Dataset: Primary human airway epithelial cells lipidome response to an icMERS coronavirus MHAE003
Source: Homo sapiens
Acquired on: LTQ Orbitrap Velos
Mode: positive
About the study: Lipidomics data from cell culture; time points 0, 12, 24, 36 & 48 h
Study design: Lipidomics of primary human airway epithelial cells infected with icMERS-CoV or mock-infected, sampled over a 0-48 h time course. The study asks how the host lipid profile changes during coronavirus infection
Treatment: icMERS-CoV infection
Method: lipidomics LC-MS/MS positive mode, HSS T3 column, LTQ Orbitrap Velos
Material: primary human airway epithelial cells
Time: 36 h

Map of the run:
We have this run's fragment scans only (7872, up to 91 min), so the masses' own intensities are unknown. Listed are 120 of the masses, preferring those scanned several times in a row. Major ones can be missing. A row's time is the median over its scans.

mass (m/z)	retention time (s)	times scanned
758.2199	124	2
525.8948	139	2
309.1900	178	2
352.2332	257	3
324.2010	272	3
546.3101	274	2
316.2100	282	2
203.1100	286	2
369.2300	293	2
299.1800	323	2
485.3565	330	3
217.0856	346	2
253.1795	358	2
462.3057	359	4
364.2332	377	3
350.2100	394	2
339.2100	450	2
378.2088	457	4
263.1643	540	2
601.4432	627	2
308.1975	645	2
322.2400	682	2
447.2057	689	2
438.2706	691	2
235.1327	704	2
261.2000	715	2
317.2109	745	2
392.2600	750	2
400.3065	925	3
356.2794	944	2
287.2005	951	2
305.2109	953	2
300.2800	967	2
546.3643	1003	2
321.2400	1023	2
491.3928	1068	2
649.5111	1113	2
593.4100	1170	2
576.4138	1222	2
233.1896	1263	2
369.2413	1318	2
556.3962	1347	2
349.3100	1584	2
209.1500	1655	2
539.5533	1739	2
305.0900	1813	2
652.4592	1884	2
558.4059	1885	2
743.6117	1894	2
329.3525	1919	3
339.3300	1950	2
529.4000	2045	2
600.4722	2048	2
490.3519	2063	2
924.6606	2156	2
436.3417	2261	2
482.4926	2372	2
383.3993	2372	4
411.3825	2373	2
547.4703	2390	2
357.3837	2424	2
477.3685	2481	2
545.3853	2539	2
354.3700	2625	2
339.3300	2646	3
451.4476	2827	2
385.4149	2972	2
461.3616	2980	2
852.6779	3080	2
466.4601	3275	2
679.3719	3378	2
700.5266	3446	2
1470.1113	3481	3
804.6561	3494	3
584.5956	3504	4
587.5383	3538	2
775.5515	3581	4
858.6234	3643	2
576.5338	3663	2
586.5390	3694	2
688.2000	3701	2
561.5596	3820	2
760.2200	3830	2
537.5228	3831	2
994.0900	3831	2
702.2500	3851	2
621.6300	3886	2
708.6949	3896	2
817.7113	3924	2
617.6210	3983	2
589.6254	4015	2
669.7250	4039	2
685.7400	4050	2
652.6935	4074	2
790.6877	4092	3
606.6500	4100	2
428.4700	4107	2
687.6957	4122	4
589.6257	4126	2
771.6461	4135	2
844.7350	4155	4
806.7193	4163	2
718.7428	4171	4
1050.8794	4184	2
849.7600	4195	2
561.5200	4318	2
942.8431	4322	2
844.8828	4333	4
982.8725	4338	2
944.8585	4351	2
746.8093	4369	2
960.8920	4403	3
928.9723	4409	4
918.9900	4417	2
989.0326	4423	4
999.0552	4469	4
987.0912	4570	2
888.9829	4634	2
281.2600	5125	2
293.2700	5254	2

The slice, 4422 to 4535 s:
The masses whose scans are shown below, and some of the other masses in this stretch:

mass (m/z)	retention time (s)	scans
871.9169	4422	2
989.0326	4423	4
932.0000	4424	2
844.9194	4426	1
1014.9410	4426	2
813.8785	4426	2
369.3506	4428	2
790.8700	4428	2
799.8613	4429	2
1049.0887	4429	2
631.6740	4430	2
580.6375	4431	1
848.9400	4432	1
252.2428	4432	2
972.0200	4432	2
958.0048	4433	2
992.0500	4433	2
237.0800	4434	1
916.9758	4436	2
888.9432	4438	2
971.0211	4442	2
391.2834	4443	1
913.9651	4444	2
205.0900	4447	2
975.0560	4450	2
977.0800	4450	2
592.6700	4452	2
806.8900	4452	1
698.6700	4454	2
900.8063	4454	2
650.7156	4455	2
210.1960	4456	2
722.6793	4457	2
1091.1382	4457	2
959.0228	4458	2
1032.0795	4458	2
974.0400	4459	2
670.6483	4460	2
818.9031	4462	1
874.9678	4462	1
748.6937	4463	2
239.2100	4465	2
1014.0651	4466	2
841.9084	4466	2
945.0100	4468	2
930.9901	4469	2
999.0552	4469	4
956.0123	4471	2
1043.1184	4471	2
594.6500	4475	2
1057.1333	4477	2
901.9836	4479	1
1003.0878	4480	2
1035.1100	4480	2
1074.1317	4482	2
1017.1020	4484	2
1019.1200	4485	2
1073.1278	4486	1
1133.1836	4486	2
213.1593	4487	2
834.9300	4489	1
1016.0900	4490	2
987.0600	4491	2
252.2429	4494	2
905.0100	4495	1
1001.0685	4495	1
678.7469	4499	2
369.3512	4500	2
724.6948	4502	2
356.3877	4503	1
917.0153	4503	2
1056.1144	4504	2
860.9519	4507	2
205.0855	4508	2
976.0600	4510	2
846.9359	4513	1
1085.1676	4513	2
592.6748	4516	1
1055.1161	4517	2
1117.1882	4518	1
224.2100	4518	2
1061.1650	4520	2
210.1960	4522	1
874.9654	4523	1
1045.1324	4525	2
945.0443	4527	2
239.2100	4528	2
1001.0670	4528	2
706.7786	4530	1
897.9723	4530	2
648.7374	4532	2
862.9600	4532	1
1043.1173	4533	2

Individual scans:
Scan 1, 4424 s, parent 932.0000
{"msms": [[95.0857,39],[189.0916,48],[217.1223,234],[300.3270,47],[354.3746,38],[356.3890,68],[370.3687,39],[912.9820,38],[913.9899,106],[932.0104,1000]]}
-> Losses from the precursor: H2O to 913.9899. Fragments with one fitting formula: 95.0857 C7H11+.

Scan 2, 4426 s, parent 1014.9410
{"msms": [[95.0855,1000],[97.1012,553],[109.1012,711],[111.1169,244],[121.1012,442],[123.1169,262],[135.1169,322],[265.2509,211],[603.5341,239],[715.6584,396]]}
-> Level 3: TG 62:3 | C65H120O6 | [M+NH4]+.
Assigned peaks:
95.0855 C7H11+
97.1012 C7H13+
109.1012 C8H13+
111.1169 C8H15+
121.1012 C9H13+
123.1169 C9H15+
135.1169 C10H15+
265.2509 C18H33O+
603.5341 C39H71O4+
715.6584 C47H87O4+

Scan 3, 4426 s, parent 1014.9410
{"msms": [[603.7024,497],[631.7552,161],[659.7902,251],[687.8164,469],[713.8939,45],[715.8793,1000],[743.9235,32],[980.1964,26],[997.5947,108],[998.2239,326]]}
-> Tentative composition C65H124NO6+. This scan alone may not settle the call.

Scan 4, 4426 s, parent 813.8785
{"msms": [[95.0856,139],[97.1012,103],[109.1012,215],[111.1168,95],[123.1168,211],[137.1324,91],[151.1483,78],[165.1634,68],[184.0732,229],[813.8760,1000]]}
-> Fragments with one fitting formula: 165.1634 C12H21+, 151.1483 C11H19+, 137.1324 C10H17+, 123.1168 C9H15+, 111.1168 C8H15+, 109.1012 C8H13+, 97.1012 C7H13+, 95.0856 C7H11+.

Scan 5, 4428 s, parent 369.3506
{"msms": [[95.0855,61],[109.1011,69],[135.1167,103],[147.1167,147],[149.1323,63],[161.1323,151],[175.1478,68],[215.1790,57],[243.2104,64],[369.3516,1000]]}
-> Composition C27H45+; not identified further. Estimated probability 1.00. Likely class: Steroids and steroid derivatives.
Assigned peaks:
95.0855 C7H11+
109.1011 C8H13+
135.1167 C10H15+
147.1167 C11H15+
149.1323 C11H17+
161.1323 C12H17+
175.1478 C13H19+ loss of C14H26
215.1790 C16H23+ loss of C11H22
243.2104 C18H27+ loss of C9H18
369.3516 C27H45+ (precursor)

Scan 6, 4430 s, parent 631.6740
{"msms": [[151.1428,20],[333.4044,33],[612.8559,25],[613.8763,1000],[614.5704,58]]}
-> Composition C44H87O+; not identified further. This scan alone may not settle the call. Much of the strong signal is not assigned to this ion.

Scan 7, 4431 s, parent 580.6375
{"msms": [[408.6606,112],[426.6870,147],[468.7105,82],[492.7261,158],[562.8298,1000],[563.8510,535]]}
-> Tentative composition C39H82NO+.

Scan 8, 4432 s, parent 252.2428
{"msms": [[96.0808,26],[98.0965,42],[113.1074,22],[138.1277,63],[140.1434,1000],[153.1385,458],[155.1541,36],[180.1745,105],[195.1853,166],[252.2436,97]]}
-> C15H30N3+; most likely C15H29N3 as [M+H]+. No structure assigned. Estimated probability 0.98.
Assigned peaks:
98.0965 C6H12N+ loss of C9H18N2
138.1277 C9H16N+ loss of C6H14N2
140.1434 C9H18N+ loss of C6H12N2
153.1385 C9H17N2+ loss of C6H13N
180.1745 C12H22N+ loss of C3H8N2
195.1853 C12H23N2+ loss of C3H7N
252.2436 C15H30N3+ (precursor)

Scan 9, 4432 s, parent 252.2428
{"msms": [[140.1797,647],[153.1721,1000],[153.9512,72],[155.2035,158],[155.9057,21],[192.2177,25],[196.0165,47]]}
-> Composition C15H30N3+; not identified further. This scan alone may not settle the call. Much of the strong signal is not assigned to this ion.

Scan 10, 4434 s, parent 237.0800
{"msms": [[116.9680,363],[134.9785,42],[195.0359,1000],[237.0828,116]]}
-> Reads as inorganic or metal-containing ion. Estimated probability 0.93.

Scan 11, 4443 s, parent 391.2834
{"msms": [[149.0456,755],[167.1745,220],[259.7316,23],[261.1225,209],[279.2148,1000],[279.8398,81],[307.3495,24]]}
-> Tentative composition C24H39O4+. Much of the strong signal is not assigned to this ion.

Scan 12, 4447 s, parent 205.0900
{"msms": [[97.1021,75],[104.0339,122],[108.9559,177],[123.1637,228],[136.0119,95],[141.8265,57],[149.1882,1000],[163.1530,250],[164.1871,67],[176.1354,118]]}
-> Fragments with one fitting formula: 97.1021 C7H13+.

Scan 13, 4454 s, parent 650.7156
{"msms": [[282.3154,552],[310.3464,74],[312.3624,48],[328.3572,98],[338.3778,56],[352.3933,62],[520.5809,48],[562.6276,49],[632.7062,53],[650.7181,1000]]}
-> C44H92NO+; most likely C44H91NO as [M+H]+. No structure assigned. Estimated probability 0.83.
Assigned peaks:
282.3154 C19H40N+
310.3464 C21H44N+
312.3624 C21H46N+
328.3572 C21H46NO+
338.3778 C23H48N+
352.3933 C24H50N+
520.5809 C36H74N+ loss of C8H18O
562.6276 C39H80N+ loss of C5H12O
632.7062 C44H90N+ loss of H2O
650.7181 C44H92NO+ (precursor)

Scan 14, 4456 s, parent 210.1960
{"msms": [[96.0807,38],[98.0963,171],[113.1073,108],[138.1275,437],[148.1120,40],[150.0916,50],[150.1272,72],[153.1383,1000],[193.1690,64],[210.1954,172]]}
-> C12H24N3+; most likely C12H23N3 as [M+H]+. No structure assigned. Estimated probability 0.85.
Assigned peaks:
98.0963 C6H12N+ loss of C6H12N2
113.1073 C6H13N2+ loss of C6H11N
138.1275 C9H16N+ loss of C3H8N2
150.1272 C10H16N+ loss of C2H8N2
153.1383 C9H17N2+ loss of C3H7N
193.1690 C12H21N2+ loss of NH3
210.1954 C12H24N3+ (precursor)

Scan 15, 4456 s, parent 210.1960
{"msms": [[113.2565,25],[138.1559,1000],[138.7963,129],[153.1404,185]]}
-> Composition C12H24N3+; not identified further. This scan alone may not settle the call. Much of the strong signal is not assigned to this ion.

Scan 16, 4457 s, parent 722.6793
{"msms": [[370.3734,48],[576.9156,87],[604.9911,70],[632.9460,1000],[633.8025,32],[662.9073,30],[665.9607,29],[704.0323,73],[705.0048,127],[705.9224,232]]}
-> Tentative composition C49H88NO2+.

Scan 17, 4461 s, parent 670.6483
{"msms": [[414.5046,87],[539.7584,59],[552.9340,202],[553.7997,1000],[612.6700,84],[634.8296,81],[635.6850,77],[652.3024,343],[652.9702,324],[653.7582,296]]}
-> Tentative composition C45H84NO2+. This scan alone may not settle the call.

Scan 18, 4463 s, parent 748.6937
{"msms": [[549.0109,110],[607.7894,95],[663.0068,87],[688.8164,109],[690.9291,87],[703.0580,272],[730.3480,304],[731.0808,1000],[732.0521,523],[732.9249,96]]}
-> Tentative composition C51H90NO2+.

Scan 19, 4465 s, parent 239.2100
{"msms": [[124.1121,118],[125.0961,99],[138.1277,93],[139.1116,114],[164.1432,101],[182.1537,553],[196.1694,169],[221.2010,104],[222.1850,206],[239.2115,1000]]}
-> Composition C14H27N2O+; not identified further. Estimated probability 0.95.
Assigned peaks:
124.1121 C8H14N+ loss of C6H13NO
125.0961 C8H13O+ loss of C6H14N2
138.1277 C9H16N+ loss of C5H11NO
139.1116 C9H15O+ loss of C5H12N2
164.1432 C11H18N+ loss of C3H9NO
182.1537 C11H20NO+ loss of C3H7N
196.1694 C12H22NO+ loss of C2H5N
221.2010 C14H25N2+ loss of H2O
222.1850 C14H24NO+ loss of NH3
239.2115 C14H27N2O+ (precursor)

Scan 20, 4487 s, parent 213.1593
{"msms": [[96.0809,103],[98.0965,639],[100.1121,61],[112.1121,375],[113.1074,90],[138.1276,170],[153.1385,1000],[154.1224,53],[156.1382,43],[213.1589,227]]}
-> C11H21N2O2+; most likely C11H20N2O2 as [M+H]+. No structure assigned. Estimated probability 0.90.
Assigned peaks:
96.0809 C6H10N+ loss of C5H11NO2
98.0965 C6H12N+ loss of C5H9NO2
100.1121 C6H14N+ loss of C5H7NO2
112.1121 C7H14N+ loss of C4H7NO2
113.1074 C6H13N2+ loss of C5H8O2
138.1276 C9H16N+ loss of C2H5NO2
153.1385 C9H17N2+ loss of C2H4O2
154.1224 C9H16NO+ loss of C2H5NO
156.1382 C9H18NO+ loss of C2H3NO
213.1589 C11H21N2O2+ (precursor)

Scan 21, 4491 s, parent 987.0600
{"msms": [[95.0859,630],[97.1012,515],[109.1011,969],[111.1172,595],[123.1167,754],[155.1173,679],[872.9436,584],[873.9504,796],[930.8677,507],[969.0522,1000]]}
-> Losses from the precursor: H2O to 969.0522. Fragments with one fitting formula: 123.1167 C9H15+, 111.1172 C8H15+, 109.1011 C8H13+, 97.1012 C7H13+, 95.0859 C7H11+.

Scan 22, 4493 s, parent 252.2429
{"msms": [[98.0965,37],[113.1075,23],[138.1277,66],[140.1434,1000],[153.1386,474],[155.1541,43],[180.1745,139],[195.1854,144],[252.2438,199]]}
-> C15H30N3+; most likely C15H29N3 as [M+H]+. No structure assigned. Estimated probability 0.98.
Assigned peaks:
138.1277 C9H16N+ loss of C6H14N2
140.1434 C9H18N+ loss of C6H12N2
153.1386 C9H17N2+ loss of C6H13N
155.1541 C9H19N2+ loss of C6H11N
180.1745 C12H22N+ loss of C3H8N2
195.1854 C12H23N2+ loss of C3H7N
252.2438 C15H30N3+ (precursor)

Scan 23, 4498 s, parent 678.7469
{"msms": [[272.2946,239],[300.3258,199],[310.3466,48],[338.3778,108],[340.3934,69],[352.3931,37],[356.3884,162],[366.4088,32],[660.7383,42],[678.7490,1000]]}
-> Losses from the precursor: H2O to 660.7383. Tentative formulas, best first: C46H96NO+ 0.89. Under C46H96NO+: peaks explained: 660.7383 C46H94N+, 366.4088 C25H52N+, 356.3884 C23H50NO+, 352.3931 C24H50N+, 340.3934 C23H50N+, 338.3778 C23H48N+, 310.3466 C21H44N+, 300.3258 C19H42NO+, 272.2946 C17H38NO+.

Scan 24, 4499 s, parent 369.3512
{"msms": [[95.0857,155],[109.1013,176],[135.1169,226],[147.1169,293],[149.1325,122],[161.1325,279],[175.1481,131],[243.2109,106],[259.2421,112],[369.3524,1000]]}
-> Composition C27H45+; not identified further. Estimated probability 1.00.
Assigned peaks:
95.0857 C7H11+
109.1013 C8H13+
135.1169 C10H15+
147.1169 C11H15+
149.1325 C11H17+
161.1325 C12H17+
175.1481 C13H19+ loss of C14H26
243.2109 C18H27+ loss of C9H18
259.2421 C19H31+ loss of C8H14
369.3524 C27H45+ (precursor)

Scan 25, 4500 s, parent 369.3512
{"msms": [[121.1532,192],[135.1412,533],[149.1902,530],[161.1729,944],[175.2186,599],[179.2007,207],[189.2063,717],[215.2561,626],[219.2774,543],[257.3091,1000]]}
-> Composition C27H45+; not identified further. This scan alone may not settle the call. Much of the strong signal is not assigned to this ion.

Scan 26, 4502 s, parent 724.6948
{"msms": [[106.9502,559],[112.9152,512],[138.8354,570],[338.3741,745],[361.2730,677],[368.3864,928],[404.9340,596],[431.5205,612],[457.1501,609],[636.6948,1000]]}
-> Tentative composition C49H90NO2+.

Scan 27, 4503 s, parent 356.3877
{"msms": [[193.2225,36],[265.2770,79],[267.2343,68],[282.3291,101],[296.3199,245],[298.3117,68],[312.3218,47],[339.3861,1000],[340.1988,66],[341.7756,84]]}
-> Tentative composition C23H50NO+. Estimated probability 0.85.
Assigned peaks:
298.3117 C19H40NO+ loss of C4H10

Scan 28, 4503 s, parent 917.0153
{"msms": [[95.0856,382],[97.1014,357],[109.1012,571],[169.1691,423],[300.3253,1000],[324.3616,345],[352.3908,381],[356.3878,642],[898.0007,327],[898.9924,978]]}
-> Fragments with one fitting formula: 169.1691 C10H21N2+, 109.1012 C8H13+, 97.1014 C7H13+, 95.0856 C7H11+.

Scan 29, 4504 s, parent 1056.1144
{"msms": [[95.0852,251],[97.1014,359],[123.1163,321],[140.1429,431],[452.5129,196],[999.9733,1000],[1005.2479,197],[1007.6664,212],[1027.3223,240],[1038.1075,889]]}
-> Losses from the precursor: H2O to 1038.1075. Fragments with one fitting formula: 140.1429 C9H18N+, 123.1163 C9H15+, 97.1014 C7H13+, 95.0852 C7H11+.

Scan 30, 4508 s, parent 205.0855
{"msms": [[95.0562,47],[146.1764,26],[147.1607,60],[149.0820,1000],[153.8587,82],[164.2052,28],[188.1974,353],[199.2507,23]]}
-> Tentative composition C12H13O3+. This scan alone may not settle the call. Much of the strong signal is not assigned to this ion.

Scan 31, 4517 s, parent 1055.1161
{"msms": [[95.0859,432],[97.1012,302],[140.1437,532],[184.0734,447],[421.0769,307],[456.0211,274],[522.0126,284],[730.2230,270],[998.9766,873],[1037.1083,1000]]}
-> Losses from the precursor: H2O to 1037.1083. Fragments with one fitting formula: 140.1437 C9H18N+, 97.1012 C7H13+, 95.0859 C7H11+.

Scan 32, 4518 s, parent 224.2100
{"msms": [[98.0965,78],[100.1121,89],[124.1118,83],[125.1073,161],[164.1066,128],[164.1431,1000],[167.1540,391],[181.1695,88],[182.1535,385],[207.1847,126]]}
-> C13H26N3+; most likely C13H25N3 as [M+H]+. No structure assigned. Estimated probability 0.87.
Assigned peaks:
98.0965 C6H12N+ loss of C7H14N2
100.1121 C6H14N+ loss of C7H12N2
124.1118 C8H14N+ loss of C5H12N2
125.1073 C7H13N2+ loss of C6H13N
164.1431 C11H18N+ loss of C2H8N2
167.1540 C10H19N2+ loss of C3H7N
181.1695 C11H21N2+ loss of C2H5N
207.1847 C13H23N2+ loss of NH3
Candidates for C13H25N3 [M+H]+, with the chance of each:
CC(C)C1N2CC3(C)CN1CC(C)(C2)C3N (0.11)
other (0.89)

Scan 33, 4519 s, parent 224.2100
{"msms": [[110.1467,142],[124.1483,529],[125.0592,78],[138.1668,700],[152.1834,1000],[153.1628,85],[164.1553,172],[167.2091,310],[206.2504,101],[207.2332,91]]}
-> Composition C13H26N3+; not identified further. This scan alone may not settle the call. Much of the strong signal is not assigned to this ion.

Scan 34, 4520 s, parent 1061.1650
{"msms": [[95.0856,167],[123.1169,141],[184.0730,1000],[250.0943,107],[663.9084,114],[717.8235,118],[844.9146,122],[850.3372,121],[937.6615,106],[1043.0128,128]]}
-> Fragments with one fitting formula: 123.1169 C9H15+, 95.0856 C7H11+.

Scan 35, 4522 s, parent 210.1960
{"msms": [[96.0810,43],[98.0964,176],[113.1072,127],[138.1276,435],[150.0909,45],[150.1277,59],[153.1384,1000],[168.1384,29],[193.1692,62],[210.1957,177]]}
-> C12H24N3+; most likely C12H23N3 as [M+H]+. No structure assigned. Estimated probability 0.85.
Assigned peaks:
96.0810 C6H10N+ loss of C6H14N2
98.0964 C6H12N+ loss of C6H12N2
113.1072 C6H13N2+ loss of C6H11N
138.1276 C9H16N+ loss of C3H8N2
150.1277 C10H16N+ loss of C2H8N2
153.1384 C9H17N2+ loss of C3H7N
193.1692 C12H21N2+ loss of NH3
210.1957 C12H24N3+ (precursor)

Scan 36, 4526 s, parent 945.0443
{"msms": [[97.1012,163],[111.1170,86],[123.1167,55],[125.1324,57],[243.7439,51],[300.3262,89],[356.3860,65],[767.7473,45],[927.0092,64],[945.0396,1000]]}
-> Fragments with one fitting formula: 125.1324 C9H17+, 123.1167 C9H15+, 111.1170 C8H15+, 97.1012 C7H13+.

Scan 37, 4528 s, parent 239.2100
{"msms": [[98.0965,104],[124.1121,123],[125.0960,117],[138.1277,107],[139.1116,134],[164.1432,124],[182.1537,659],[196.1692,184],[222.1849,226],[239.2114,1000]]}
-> Composition C14H27N2O+; not identified further. Estimated probability 0.95.
Assigned peaks:
98.0965 C6H12N+ loss of C8H15NO
124.1121 C8H14N+ loss of C6H13NO
125.0960 C8H13O+ loss of C6H14N2
138.1277 C9H16N+ loss of C5H11NO
139.1116 C9H15O+ loss of C5H12N2
164.1432 C11H18N+ loss of C3H9NO
182.1537 C11H20NO+ loss of C3H7N
196.1692 C12H22NO+ loss of C2H5N
222.1849 C14H24NO+ loss of NH3
239.2114 C14H27N2O+ (precursor)

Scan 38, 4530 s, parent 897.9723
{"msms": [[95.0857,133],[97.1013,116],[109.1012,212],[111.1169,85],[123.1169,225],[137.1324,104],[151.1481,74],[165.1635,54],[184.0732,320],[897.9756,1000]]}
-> Fragments with one fitting formula: 165.1635 C12H21+, 151.1481 C11H19+, 137.1324 C10H17+, 123.1169 C9H15+, 111.1169 C8H15+, 109.1012 C8H13+, 97.1013 C7H13+, 95.0857 C7H11+.

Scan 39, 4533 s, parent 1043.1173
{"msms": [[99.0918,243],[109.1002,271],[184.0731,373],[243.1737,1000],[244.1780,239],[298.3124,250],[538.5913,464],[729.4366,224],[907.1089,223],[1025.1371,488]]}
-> Fragments with one fitting formula: 99.0918 C5H11N2+.

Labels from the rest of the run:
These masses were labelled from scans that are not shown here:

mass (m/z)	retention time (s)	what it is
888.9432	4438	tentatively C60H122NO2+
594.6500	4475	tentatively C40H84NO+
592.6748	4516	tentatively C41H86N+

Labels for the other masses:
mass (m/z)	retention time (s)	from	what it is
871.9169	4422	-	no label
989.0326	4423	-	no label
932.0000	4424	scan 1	no label
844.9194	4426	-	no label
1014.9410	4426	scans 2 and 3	TG 62:3, C65H120O6 [M+NH4]+
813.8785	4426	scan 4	no label
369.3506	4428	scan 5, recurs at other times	C27H45+ (perhaps background, or a peak's tail)
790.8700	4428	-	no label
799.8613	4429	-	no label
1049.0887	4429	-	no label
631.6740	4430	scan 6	probably C44H87O+ (the spectrum may be mixed)
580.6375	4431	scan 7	tentatively C39H82NO+
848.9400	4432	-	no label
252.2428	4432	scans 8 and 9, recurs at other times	probably C15H29N3 [M+H]+ (perhaps background, or a peak's tail)
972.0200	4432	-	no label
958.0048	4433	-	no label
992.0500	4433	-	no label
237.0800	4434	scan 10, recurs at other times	probably an inorganic or metal-containing ion (perhaps background, or a peak's tail)
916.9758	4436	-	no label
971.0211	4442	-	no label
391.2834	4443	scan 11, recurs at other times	tentatively C24H39O4+ (the spectrum may be mixed) (perhaps background, or a peak's tail)
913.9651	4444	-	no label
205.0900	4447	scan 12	no label
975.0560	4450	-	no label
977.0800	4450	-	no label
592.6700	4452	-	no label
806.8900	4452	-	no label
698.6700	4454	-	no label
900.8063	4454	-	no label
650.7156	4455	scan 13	probably C44H91NO [M+H]+
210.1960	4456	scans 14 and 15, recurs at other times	probably C12H23N3 [M+H]+ (perhaps background, or a peak's tail)
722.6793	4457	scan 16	tentatively C49H88NO2+
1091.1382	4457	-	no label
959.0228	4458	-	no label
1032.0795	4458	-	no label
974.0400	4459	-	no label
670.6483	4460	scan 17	tentatively C45H84NO2+
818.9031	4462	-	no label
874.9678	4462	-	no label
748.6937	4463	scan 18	tentatively C51H90NO2+
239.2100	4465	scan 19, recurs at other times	C14H27N2O+ (perhaps background, or a peak's tail)
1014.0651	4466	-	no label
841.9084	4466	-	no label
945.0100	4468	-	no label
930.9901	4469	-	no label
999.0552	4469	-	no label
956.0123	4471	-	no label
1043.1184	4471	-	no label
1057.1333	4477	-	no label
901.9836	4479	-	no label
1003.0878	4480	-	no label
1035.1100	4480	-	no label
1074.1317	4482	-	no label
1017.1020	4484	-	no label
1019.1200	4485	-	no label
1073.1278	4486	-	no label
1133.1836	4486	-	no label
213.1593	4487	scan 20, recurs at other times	probably C11H20N2O2 [M+H]+ (perhaps background, or a peak's tail)
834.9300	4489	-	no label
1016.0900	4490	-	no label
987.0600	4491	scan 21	no label
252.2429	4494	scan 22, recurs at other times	probably C15H29N3 [M+H]+ (perhaps background, or a peak's tail)
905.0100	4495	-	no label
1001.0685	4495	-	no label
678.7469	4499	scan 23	no label
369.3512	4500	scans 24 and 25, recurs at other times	C27H45+ (perhaps background, or a peak's tail)
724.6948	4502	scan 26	tentatively C49H90NO2+
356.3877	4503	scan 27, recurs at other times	tentatively C23H50NO+ (perhaps background, or a peak's tail)
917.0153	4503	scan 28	no label
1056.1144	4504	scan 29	no label
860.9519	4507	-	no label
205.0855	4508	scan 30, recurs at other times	tentatively C12H13O3+ (the spectrum may be mixed) (perhaps background, or a peak's tail)
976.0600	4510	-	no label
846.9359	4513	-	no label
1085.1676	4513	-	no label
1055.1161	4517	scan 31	no label
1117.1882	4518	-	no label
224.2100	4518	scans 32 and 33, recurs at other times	probably C13H25N3 [M+H]+ (perhaps background, or a peak's tail)
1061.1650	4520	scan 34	no label
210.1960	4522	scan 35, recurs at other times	probably C12H23N3 [M+H]+ (perhaps background, or a peak's tail)
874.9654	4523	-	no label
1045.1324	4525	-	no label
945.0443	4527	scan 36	no label
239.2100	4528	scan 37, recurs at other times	C14H27N2O+ (perhaps background, or a peak's tail)
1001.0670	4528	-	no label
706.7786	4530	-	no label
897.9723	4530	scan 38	no label
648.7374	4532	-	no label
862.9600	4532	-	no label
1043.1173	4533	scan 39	no label